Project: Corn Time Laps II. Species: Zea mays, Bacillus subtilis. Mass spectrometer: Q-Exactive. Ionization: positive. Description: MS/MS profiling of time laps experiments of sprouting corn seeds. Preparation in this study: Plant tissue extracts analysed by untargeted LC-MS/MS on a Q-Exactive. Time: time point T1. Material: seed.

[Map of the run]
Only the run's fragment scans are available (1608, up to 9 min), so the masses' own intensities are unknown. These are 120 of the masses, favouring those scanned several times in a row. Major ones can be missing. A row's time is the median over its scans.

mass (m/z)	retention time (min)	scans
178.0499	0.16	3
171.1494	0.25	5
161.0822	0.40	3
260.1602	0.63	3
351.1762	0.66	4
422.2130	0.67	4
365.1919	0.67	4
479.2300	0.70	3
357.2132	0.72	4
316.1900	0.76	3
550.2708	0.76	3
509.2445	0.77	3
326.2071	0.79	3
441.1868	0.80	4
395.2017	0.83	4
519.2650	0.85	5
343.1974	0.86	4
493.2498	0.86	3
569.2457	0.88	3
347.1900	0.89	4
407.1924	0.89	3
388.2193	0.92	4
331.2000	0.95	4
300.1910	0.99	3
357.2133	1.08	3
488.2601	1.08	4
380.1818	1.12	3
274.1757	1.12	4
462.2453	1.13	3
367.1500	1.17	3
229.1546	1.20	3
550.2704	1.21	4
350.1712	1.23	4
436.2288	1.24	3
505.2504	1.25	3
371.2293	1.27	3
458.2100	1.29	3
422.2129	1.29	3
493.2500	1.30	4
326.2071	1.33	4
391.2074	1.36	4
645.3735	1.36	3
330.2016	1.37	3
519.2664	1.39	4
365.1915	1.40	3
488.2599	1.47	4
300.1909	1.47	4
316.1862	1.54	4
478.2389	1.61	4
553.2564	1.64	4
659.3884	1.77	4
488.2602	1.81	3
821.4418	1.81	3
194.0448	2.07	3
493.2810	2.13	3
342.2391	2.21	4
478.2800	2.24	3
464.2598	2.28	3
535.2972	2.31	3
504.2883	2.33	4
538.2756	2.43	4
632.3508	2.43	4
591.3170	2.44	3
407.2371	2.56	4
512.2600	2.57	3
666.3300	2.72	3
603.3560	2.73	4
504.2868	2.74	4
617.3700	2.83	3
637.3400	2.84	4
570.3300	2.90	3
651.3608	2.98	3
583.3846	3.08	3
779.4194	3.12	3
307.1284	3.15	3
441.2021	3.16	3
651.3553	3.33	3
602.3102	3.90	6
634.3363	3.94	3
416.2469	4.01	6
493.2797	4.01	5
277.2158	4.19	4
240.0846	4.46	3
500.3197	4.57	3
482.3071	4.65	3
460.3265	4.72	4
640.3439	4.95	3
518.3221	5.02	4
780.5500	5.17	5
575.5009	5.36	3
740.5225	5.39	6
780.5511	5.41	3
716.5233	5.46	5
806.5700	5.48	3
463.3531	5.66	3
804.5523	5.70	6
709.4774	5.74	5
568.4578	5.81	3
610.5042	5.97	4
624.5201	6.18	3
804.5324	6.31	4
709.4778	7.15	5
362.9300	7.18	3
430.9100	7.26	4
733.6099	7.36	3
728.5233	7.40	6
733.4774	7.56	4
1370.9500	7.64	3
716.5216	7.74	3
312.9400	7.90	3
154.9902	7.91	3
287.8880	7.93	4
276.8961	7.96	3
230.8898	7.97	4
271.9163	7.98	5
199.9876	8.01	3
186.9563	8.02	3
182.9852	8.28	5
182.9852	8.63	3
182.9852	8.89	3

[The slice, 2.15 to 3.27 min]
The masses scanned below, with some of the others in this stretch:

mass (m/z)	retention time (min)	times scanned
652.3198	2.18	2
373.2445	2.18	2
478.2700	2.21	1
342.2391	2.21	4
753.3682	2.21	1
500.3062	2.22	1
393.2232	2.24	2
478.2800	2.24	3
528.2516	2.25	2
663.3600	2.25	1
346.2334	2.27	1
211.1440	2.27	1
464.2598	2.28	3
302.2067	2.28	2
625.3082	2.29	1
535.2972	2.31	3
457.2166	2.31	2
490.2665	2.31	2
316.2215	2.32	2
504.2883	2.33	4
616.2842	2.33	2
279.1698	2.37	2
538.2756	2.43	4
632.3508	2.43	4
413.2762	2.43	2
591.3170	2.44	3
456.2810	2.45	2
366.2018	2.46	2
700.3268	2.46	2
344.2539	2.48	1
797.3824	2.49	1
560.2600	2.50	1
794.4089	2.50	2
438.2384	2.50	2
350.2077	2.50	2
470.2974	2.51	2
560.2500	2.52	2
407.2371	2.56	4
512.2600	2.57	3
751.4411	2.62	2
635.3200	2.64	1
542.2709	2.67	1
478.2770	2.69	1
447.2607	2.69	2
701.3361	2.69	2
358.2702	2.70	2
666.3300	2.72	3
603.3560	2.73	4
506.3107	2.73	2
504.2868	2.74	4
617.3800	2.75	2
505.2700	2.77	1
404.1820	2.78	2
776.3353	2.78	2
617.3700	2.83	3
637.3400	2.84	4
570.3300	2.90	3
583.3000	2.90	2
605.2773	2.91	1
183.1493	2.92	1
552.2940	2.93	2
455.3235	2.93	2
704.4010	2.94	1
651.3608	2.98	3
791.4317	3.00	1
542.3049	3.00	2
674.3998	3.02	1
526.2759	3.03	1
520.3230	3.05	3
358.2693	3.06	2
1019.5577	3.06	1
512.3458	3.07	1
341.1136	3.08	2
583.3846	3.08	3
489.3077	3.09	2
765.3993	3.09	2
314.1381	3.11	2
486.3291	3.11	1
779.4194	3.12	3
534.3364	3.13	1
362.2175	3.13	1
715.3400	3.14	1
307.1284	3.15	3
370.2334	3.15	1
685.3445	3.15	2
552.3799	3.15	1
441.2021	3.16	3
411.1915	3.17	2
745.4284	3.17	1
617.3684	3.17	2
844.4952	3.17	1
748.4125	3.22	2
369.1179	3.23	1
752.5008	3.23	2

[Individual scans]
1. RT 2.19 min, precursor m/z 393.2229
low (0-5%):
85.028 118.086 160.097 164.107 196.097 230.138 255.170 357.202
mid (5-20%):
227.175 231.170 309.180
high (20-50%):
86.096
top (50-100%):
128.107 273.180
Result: Ion C17H33N2O8+, likely [M+H]+ of C17H32N2O8; structure open. Estimated probability 0.87. Likely class: Carboxylic acids and derivatives.
Peak assignments:
- 86.096 = C5H12N+
- 128.107 = C7H14NO+
- 160.097 = C7H14NO3+
- 164.107 = C10H14NO+
- 227.175 = C12H23N2O2+
- 230.138 = C11H20NO4+
- 231.170 = C11H23N2O3+
- 273.180 = C13H25N2O4+
- 309.180 = C16H25N2O4+

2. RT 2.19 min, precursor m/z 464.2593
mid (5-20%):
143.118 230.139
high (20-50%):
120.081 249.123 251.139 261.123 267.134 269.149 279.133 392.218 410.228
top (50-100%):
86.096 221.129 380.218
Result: Losses from the precursor: 3 H2O to 410.228. Small ions: 120.081 C8H10N+, 86.096 C5H12N+. Formula: undetermined. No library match.

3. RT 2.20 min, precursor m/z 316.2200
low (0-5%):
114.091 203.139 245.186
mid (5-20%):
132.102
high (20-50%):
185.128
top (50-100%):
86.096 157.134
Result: Ion C15H30N3O4+, likely [M+H]+ of C15H29N3O4; structure open. Estimated probability 0.74.
Chance of each structure for C15H29N3O4 [M+H]+:
- Leu-Ala-Leu, CC(C)CC(N)C(=O)NC(C)C(=O)NC(CC(C)C)C(=O)O (18%)
- Ala-Ile-Ile, CCC(C)C(NC(=O)C(NC(=O)C(C)N)C(C)CC)C(=O)O (5%)
- Ile-Ala-Ile, CCC(C)C(N)C(=O)NC(C)C(=O)NC(C(=O)O)C(C)CC (5%)
- Ile-Ala-Leu, CCC(C)C(N)C(=O)NC(C)C(=O)NC(CC(C)C)C(=O)O (4%)
- none of these (68%)
Peak assignments:
- 86.096 = C5H12N+
- 132.102 = C6H14NO2+
- 157.134 = C8H17N2O+
- 185.128 = C9H17N2O2+

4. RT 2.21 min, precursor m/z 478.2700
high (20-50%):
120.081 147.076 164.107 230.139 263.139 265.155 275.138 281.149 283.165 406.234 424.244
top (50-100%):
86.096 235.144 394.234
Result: Small ions: 147.076 C5H11N2O3+, 120.081 C8H10N+, 86.096 C5H12N+. Formula: undetermined. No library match.

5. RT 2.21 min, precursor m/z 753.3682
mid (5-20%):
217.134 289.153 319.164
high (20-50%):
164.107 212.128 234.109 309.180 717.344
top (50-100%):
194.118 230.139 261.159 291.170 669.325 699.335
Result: Losses from the precursor: 3 H2O to 699.335. Formula: undetermined. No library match.

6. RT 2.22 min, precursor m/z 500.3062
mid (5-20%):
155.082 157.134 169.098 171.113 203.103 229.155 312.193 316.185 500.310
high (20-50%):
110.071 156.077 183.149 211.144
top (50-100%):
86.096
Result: Ion C23H42N5O7+, likely [M+H]+ of C23H41N5O7; structure open. This scan alone may not settle the call. Estimated probability 0.88.
Peak assignments:
- 86.096 = C5H12N+
- 110.071 = C5H8N3+
- 155.082 = C7H11N2O2+
- 156.077 = C6H10N3O2+
- 157.134 = C8H17N2O+
- 169.098 = C8H13N2O2+
- 171.113 = C8H15N2O2+
- 183.149 = C10H19N2O+
- 203.103 = C8H15N2O4+
- 211.144 = C11H19N2O2+
- 229.155 = C11H21N2O3+
- 312.193 = C15H26N3O4+
- 316.185 = C14H26N3O5+
- 500.310 = C23H42N5O7+ (precursor)

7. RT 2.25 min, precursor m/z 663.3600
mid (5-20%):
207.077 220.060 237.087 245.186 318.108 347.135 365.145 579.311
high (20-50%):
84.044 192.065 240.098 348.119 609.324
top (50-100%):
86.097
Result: Small ions: 86.097 C5H12N+, 84.044 C4H6NO+. Formula: undetermined. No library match.

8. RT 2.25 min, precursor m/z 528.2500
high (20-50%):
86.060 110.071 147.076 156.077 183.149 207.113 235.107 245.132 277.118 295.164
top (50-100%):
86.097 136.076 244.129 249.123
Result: Small ions: 86.097 C5H12N+, 86.060 C4H8NO+. Formula: undetermined. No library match.

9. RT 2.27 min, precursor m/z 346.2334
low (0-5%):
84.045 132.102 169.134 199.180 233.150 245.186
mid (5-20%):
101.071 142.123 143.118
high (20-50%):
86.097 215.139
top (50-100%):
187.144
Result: [M+H]+ of C16H31N3O5; a weak lead is Thr-Ile-Leu, CCC(C)C(NC(=O)C(N)C(C)O)C(=O)NC(CC(C)C)C(=O)O or something close to it. Estimated probability 0.51. Likely class: Polypeptides.
Chance of each structure for C16H31N3O5 [M+H]+:
- Thr-Ile-Leu, CCC(C)C(NC(=O)C(N)C(C)O)C(=O)NC(CC(C)C)C(=O)O (9%)
- Thr-Ile-Ile, CCC(C)C(NC(=O)C(NC(=O)C(N)C(C)O)C(C)CC)C(=O)O (5%)
- Thr-Leu-Leu, CC(C)CC(NC(=O)C(CC(C)C)NC(=O)C(N)C(C)O)C(=O)O (5%)
- Thr-Leu-Ile, CCC(C)C(NC(=O)C(CC(C)C)NC(=O)C(N)C(C)O)C(=O)O (4%)
- none of these (77%)
Peak assignments:
- 86.097 = C5H12N+
- 101.071 = C4H9N2O+
- 142.123 = C8H16NO+
- 143.118 = C7H15N2O+
- 187.144 = C9H19N2O2+
- 215.139 = C10H19N2O3+

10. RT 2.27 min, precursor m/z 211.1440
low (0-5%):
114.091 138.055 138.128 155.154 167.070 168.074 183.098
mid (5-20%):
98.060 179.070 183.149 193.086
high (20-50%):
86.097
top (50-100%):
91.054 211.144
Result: [M+H]+ of C11H18N2O2; probably Cyclo(proline-leucine), CC(C)CC1NC(=O)C2CCCN2C1=O or a near isomer. Estimated probability 0.70. Likely class: Carboxylic acids and derivatives.
Chance of each structure for C11H18N2O2 [M+H]+:
- Cyclo(proline-leucine), CC(C)CC1NC(=O)C2CCCN2C1=O (48%)
- CC(C)CC1C(=O)NC2CCCN2C1=O (10%)
- none of these (42%)
Peak assignments:
- 86.097 = C5H12N+
- 91.054 = C7H7+
- 98.060 = C5H8NO+
- 114.091 = C6H12NO+
- 138.128 = C9H16N+
- 183.149 = C10H19N2O+
- 211.144 = C11H19N2O2+ (precursor)

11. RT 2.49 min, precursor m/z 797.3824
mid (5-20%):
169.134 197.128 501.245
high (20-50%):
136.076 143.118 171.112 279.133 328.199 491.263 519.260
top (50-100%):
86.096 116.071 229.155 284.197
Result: Small ions: 116.071 C5H10NO2+, 86.096 C5H12N+. Formula: undetermined. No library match.

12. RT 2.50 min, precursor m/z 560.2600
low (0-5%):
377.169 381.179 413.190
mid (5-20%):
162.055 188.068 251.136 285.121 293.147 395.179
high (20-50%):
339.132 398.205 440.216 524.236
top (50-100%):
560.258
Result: Ion C26H39N3NaO9+, likely [M+Na]+ of C26H39N3O9; structure open. This ion alone may not settle the call. Estimated probability 0.75.
Peak assignments:
- 162.055 = C9H8NO2+
- 188.068 = C9H11NNaO2+
- 251.136 = C11H20N2NaO3+
- 285.121 = C14H18N2NaO3+
- 293.147 = C13H22N2NaO4+
- 339.132 = C17H20N2NaO4+
- 381.179 = C20H26N2NaO4+
- 398.205 = C20H29N3NaO4+
- 560.258 = C26H39N3NaO9+ (precursor)

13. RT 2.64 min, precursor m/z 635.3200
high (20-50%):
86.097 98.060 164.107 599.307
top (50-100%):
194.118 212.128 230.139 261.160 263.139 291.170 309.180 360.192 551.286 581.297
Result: Small ions: 86.097 C5H12N+. Formula: undetermined. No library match.

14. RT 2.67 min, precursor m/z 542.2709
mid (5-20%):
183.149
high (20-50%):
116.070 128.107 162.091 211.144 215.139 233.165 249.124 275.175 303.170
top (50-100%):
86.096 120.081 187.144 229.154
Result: Ion formula probably C25H40N3O10+. The call may need more than this one scan. Estimated probability 0.73.
Chance of each structure for C25H39N3O10 [M+H]+:
- CC(C)CC(NC(=O)C(NCC(=O)C(O)C(O)C(O)CO)C(C)O)C(=O)NC(Cc1ccccc1)C(=O)O (in silico) (10%)
- none of these (90%)
Peak assignments:
- 86.096 = C5H12N+
- 116.070 = C5H10NO2+
- 120.081 = C8H10N+
- 128.107 = C7H14NO+
- 162.091 = C10H12NO+
- 183.149 = C10H19N2O+
- 187.144 = C9H19N2O2+
- 211.144 = C11H19N2O2+
- 215.139 = C10H19N2O3+
- 229.154 = C11H21N2O3+
- 233.165 = C14H21N2O+
- 249.124 = C13H17N2O3+
- 275.175 = C16H23N2O2+
- 303.170 = C17H23N2O3+

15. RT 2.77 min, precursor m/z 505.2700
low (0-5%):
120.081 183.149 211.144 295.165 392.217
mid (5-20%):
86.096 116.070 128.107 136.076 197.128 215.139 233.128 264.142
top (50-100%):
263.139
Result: Ion C25H37N4O7+, likely [M+H]+ of C25H36N4O7; structure open. Estimated probability 0.73.
Peak assignments:
- 86.096 = C5H12N+
- 116.070 = C5H10NO2+
- 128.107 = C7H14NO+
- 136.076 = C8H10NO+
- 183.149 = C10H19N2O+
- 197.128 = C10H17N2O2+
- 215.139 = C10H19N2O3+
- 233.128 = C13H17N2O2+
- 263.139 = C14H19N2O3+
- 392.217 = C20H30N3O5+

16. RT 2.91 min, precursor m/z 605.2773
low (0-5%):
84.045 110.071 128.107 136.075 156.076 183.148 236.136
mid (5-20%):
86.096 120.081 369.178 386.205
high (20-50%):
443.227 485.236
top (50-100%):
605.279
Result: Losses from the precursor: C6H10O5 to 443.227. Small ions: 120.081 C8H10N+, 86.096 C5H12N+. Formula: undetermined. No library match.

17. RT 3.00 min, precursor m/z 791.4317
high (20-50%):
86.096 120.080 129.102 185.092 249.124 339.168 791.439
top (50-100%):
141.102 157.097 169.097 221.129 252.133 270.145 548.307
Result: Small ions: 120.080 C8H10N+, 86.096 C5H12N+. Formula: undetermined. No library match.

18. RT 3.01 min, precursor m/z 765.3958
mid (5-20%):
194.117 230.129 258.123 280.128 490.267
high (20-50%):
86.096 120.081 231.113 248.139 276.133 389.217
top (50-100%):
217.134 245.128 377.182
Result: Ion C38H53N8O9+, likely [M+H]+ of C38H52N8O9; structure open. Estimated probability 0.86. Likely class: Polypeptides.
Peak assignments:
- 86.096 = C5H12N+
- 120.081 = C8H10N+
- 194.117 = C11H16NO2+
- 217.134 = C13H17N2O+
- 230.129 = C13H16N3O+
- 231.113 = C13H15N2O2+
- 245.128 = C14H17N2O2+
- 248.139 = C13H18N3O2+
- 258.123 = C14H16N3O2+
- 276.133 = C14H18N3O3+
- 280.128 = C13H18N3O4+

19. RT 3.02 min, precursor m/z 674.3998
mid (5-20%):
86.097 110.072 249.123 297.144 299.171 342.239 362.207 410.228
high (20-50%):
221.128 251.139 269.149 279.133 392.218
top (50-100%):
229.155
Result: Small ions: 86.097 C5H12N+. Formula: undetermined. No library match.

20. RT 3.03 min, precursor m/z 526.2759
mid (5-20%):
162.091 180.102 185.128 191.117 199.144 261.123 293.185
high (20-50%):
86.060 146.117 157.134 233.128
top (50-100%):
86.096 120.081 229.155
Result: Small ions: 120.081 C8H10N+, 86.096 C5H12N+, 86.060 C4H8NO+. Formula: undetermined. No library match.

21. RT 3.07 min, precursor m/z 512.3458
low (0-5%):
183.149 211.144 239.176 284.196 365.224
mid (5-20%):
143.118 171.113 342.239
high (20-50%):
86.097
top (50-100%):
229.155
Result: Ion C25H46N5O6+, likely [M+H]+ of C25H45N5O6; structure open. Estimated probability 0.99.
Peak assignments:
- 86.097 = C5H12N+
- 143.118 = C7H15N2O+
- 171.113 = C8H15N2O2+
- 229.155 = C11H21N2O3+
- 342.239 = C17H32N3O4+

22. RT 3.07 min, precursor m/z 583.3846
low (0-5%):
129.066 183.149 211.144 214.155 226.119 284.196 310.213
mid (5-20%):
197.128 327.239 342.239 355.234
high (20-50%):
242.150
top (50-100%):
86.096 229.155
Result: Ion C28H51N6O7+, likely [M+H]+ of C28H50N6O7; structure open. Estimated probability 0.99. Likely class: Polypeptides.
Peak assignments:
- 86.096 = C5H12N+
- 197.128 = C10H17N2O2+
- 214.155 = C10H20N3O2+
- 229.155 = C11H21N2O3+
- 242.150 = C11H20N3O3+
- 327.239 = C16H31N4O3+
- 342.239 = C17H32N3O4+
- 355.234 = C17H31N4O4+

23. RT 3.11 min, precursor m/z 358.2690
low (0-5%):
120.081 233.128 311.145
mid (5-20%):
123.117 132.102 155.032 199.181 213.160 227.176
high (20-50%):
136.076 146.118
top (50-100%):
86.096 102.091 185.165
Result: Ion C18H36N3O4+, likely [M+H]+ of C18H35N3O4; structure open. Estimated probability 0.90. Likely class: Polypeptides. This scan alone may not settle the call.
Peak assignments:
- 86.096 = C5H12N+
- 102.091 = C5H12NO+
- 123.117 = C9H15+
- 132.102 = C6H14NO2+
- 136.076 = C8H10NO+
- 146.118 = C7H16NO2+
- 185.165 = C10H21N2O+
- 199.181 = C11H23N2O+
- 213.160 = C11H21N2O2+
- 227.176 = C12H23N2O2+

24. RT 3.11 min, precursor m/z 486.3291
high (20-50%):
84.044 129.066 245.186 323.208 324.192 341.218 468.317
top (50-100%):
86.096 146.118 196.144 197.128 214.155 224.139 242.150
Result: Ion formula probably C23H44N5O6+. The call may need more than this one scan. Estimated probability 0.61.
Peak assignments:
- 84.044 = C4H6NO+
- 86.096 = C5H12N+
- 129.066 = C5H9N2O2+
- 146.118 = C7H16NO2+
- 196.144 = C10H18N3O+
- 197.128 = C10H17N2O2+
- 214.155 = C10H20N3O2+
- 224.139 = C11H18N3O2+
- 242.150 = C11H20N3O3+
- 245.186 = C12H25N2O3+
- 323.208 = C16H27N4O3+
- 324.192 = C16H26N3O4+
- 341.218 = C16H29N4O4+
- 468.317 = C23H42N5O5+

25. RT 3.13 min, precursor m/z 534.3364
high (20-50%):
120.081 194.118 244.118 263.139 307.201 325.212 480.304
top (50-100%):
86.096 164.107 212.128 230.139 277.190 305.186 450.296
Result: Losses from the precursor: 3 H2O to 480.304. Small ions: 120.081 C8H10N+, 86.096 C5H12N+. Formula: undetermined. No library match.

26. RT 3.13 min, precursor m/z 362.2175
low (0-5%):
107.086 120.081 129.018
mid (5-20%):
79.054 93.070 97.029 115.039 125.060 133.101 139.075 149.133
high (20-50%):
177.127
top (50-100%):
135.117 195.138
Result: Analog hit: 2-[2-[(Z)-pent-2-enyl]-3-[3,4,5-trihydroxy-6-(hydroxymethyl)oxan-2-yl]oxycyclopentyl]acetic acid | CCC=CCC1C(CC(=O)O)CCC1OC1OC(CO)C(O)C(O)C1O | [M+NH4]+ | delta -30.0106 | -CH2O. (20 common, 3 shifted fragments) Likely C17H28O7, observed as [M+NH4]+. The link is tentative.
Peak assignments:
- 79.054 = C6H7+
- 93.070 = C7H9+
- 97.029 = C5H5O2+
- 107.086 = C8H11+
- 115.039 = C5H7O3+
- 125.060 = C7H9O2+
- 133.101 = C10H13+
- 135.117 = C10H15+
- 139.075 = C8H11O2+
- 149.133 = C11H17+
- 177.127 = C12H17O+
- 195.138 = C12H19O2+

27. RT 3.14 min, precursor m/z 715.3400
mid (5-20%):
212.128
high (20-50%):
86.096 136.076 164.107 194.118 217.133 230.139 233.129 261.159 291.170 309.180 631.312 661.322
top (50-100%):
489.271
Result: Small ions: 86.096 C5H12N+. Formula: undetermined. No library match.

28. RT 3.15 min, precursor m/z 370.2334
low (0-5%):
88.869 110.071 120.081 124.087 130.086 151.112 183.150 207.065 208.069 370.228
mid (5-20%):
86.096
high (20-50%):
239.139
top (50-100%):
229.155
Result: Ion C18H32N3O5+, likely [M+H]+ of C18H31N3O5; structure open. Estimated probability 0.99. Likely class: Carboxylic acids and derivatives.
Peak assignments:
- 86.096 = C5H12N+
- 229.155 = C11H21N2O3+
- 239.139 = C12H19N2O3+

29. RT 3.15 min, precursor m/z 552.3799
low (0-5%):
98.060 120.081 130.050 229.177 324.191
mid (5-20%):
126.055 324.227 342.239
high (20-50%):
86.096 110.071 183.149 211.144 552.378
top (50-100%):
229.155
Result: Ion C28H50N5O6+, likely [M+H]+ of C28H49N5O6; structure open. Estimated probability 0.98. Likely class: Carboxylic acids and derivatives.
Chance of each structure for C28H49N5O6 [M+H]+:
- CC(C)CC(N)C(=O)N1CCCC1C(=O)NC(CC(C)C)C(=O)N1CCCC1C(=O)NC(CC(C)C)C(=O)O (33%)
- CCC(C)C(N)C(=O)N1CCCC1C(=O)NC(C(=O)N1CCCC1C(=O)NC(C(=O)O)C(C)CC)C(C)CC (in silico) (10%)
- none of these (57%)
Peak assignments:
- 86.096 = C5H12N+
- 110.071 = C5H8N3+
- 126.055 = C6H8NO2+
- 183.149 = C10H19N2O+
- 211.144 = C11H19N2O2+
- 229.155 = C11H21N2O3+
- 324.227 = C17H30N3O3+
- 342.239 = C17H32N3O4+
- 552.378 = C28H50N5O6+ (precursor)

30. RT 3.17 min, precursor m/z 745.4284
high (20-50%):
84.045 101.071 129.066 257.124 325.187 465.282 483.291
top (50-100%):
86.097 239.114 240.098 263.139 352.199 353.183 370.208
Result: Ion C36H57N8O9+, likely [M+H]+ of C36H56N8O9; structure open. Estimated probability 0.99. Likely class: Polypeptides.
Peak assignments:
- 84.045 = C4H6NO+
- 86.097 = C5H12N+
- 101.071 = C4H9N2O+
- 129.066 = C5H9N2O2+
- 239.114 = C10H15N4O3+
- 263.139 = C14H19N2O3+

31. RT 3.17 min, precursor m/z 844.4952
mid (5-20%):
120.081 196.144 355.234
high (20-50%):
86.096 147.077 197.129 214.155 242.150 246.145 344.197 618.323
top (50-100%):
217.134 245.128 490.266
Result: Ion C41H66N9O10+, likely [M+H]+ of C41H65N9O10; structure open. Estimated probability 0.91.
Peak assignments:
- 86.096 = C5H12N+
- 120.081 = C8H10N+
- 147.077 = C5H11N2O3+
- 196.144 = C10H18N3O+
- 197.129 = C10H17N2O2+
- 214.155 = C10H20N3O2+
- 217.134 = C13H17N2O+
- 242.150 = C11H20N3O3+
- 245.128 = C14H17N2O2+
- 344.197 = C19H26N3O3+

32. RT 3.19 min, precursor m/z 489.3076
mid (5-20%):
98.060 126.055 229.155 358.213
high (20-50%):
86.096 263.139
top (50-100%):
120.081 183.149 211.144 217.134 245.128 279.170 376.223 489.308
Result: Ion C26H41N4O5+, likely [M+H]+ of C26H40N4O5; structure open. Estimated probability 0.98. Likely class: Polypeptides.
Peak assignments:
- 86.096 = C5H12N+
- 98.060 = C5H8NO+
- 120.081 = C8H10N+
- 126.055 = C6H8NO2+
- 183.149 = C10H19N2O+
- 211.144 = C11H19N2O2+
- 217.134 = C13H17N2O+
- 229.155 = C11H21N2O3+
- 245.128 = C14H17N2O2+
- 263.139 = C14H19N2O3+
- 279.170 = C15H23N2O3+
- 358.213 = C20H28N3O3+
- 376.223 = C20H30N3O4+
- 489.308 = C26H41N4O5+ (precursor)

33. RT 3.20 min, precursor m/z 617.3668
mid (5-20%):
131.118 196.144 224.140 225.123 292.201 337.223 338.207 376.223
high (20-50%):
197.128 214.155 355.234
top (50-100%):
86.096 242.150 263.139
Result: Ion C31H49N6O7+, likely [M+H]+ of C31H48N6O7; structure open. Estimated probability 0.91. Likely class: Polypeptides.
Peak assignments:
- 86.096 = C5H12N+
- 131.118 = C6H15N2O+
- 196.144 = C10H18N3O+
- 197.128 = C10H17N2O2+
- 214.155 = C10H20N3O2+
- 224.140 = C11H18N3O2+
- 225.123 = C11H17N2O3+
- 242.150 = C11H20N3O3+
- 263.139 = C14H19N2O3+
- 292.201 = C16H26N3O2+
- 338.207 = C17H28N3O4+
- 355.234 = C17H31N4O4+
- 376.223 = C20H30N3O4+

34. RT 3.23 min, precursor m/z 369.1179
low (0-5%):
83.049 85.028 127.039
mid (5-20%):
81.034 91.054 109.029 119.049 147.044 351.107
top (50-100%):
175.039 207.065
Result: The ion is C17H21O9+. Estimated probability 1.00. Likely class: Cinnamic acids and derivatives.
Peak assignments:
- 81.034 = C5H5O+
- 91.054 = C7H7+
- 109.029 = C6H5O2+
- 119.049 = C8H7O+
- 147.044 = C9H7O2+
- 175.039 = C10H7O3+
- 207.065 = C11H11O4+
- 351.107 = C17H19O8+

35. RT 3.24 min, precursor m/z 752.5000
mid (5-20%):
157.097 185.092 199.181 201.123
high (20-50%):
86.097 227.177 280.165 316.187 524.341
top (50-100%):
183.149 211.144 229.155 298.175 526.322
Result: Small ions: 86.097 C5H12N+. Formula: undetermined. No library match.

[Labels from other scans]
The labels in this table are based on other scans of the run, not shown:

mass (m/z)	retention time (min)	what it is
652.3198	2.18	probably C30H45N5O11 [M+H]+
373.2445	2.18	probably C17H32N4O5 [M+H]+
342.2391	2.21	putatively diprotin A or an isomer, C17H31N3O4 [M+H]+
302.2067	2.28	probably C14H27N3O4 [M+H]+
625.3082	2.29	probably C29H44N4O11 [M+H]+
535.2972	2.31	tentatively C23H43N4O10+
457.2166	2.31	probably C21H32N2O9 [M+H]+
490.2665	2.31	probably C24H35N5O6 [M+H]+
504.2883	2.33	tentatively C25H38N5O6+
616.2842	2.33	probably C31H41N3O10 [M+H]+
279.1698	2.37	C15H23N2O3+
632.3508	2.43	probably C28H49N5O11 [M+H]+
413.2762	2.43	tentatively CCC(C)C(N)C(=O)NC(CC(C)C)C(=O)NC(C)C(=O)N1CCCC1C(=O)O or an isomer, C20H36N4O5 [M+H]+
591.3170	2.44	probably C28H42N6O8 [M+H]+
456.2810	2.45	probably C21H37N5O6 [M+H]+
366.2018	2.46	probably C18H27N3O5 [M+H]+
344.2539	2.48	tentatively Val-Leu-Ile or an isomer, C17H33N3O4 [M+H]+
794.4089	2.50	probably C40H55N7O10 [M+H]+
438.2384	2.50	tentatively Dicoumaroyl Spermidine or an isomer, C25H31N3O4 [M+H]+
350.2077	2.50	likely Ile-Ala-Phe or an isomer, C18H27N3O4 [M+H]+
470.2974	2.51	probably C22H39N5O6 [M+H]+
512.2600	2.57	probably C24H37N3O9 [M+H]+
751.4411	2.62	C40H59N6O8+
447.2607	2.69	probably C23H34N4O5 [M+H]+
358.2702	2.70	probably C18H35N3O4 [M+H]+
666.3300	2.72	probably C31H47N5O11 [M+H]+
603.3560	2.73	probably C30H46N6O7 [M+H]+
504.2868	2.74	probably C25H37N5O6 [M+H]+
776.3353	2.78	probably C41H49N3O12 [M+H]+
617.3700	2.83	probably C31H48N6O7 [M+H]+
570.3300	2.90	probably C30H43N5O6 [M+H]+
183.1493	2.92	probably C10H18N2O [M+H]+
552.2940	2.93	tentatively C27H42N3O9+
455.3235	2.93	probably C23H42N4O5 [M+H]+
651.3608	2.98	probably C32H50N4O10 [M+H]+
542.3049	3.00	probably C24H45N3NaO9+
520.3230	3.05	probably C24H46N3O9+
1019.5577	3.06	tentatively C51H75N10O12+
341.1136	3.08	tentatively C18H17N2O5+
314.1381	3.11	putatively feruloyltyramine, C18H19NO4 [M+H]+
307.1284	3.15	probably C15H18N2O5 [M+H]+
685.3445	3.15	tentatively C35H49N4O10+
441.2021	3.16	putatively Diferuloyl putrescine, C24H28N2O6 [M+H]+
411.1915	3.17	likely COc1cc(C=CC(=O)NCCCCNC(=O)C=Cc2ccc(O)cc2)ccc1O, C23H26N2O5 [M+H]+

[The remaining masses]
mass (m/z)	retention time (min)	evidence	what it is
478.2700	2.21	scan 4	unknown
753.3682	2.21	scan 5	unknown
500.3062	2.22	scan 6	probably C23H41N5O7 [M+H]+
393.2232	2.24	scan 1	probably C17H32N2O8 [M+H]+
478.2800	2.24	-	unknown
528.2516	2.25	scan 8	unknown
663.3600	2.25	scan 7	unknown
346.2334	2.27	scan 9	tentatively Thr-Ile-Leu or an isomer, C16H31N3O5 [M+H]+
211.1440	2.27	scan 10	likely Cyclo(proline-leucine) or an isomer, C11H18N2O2 [M+H]+
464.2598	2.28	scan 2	unknown
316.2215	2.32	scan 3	probably C15H29N3O4 [M+H]+
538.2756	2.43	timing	probably [M+H]+ of the molecule that gives 560.2600 (C26H39N3O9)
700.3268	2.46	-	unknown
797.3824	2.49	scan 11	unknown
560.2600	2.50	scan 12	probably C26H39N3O9 [M+Na]+
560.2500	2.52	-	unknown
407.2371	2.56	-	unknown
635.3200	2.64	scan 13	unknown
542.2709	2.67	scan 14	tentatively C25H40N3O10+
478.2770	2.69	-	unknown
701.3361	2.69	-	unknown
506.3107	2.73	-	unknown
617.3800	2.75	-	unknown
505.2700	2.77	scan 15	probably C25H36N4O7 [M+H]+
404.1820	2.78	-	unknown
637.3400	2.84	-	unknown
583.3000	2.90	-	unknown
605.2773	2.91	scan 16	unknown
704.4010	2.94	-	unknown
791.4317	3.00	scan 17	unknown
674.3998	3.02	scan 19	unknown
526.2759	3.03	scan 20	unknown
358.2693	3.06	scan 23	probably C18H35N3O4 [M+H]+
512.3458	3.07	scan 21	probably C25H45N5O6 [M+H]+
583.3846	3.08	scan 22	probably C28H50N6O7 [M+H]+
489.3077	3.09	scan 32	probably C26H40N4O5 [M+H]+
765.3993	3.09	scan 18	probably C38H52N8O9 [M+H]+
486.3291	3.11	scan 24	tentatively C23H44N5O6+
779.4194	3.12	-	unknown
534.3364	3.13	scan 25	unknown
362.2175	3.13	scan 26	probably C17H28O7 [M+NH4]+
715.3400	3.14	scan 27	unknown
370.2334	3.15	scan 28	probably C18H31N3O5 [M+H]+
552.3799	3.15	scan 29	probably C28H49N5O6 [M+H]+
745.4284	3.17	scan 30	probably C36H56N8O9 [M+H]+
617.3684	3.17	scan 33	probably C31H48N6O7 [M+H]+
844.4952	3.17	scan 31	probably C41H65N9O10 [M+H]+
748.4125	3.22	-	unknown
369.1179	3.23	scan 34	C17H21O9+
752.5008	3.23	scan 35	unknown

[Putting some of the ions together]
- At 2.50 min, 2 masses probably come from one molecule, C26H39N3O9: 560.2600 [M+Na]+ and 538.2756 [M+H]+.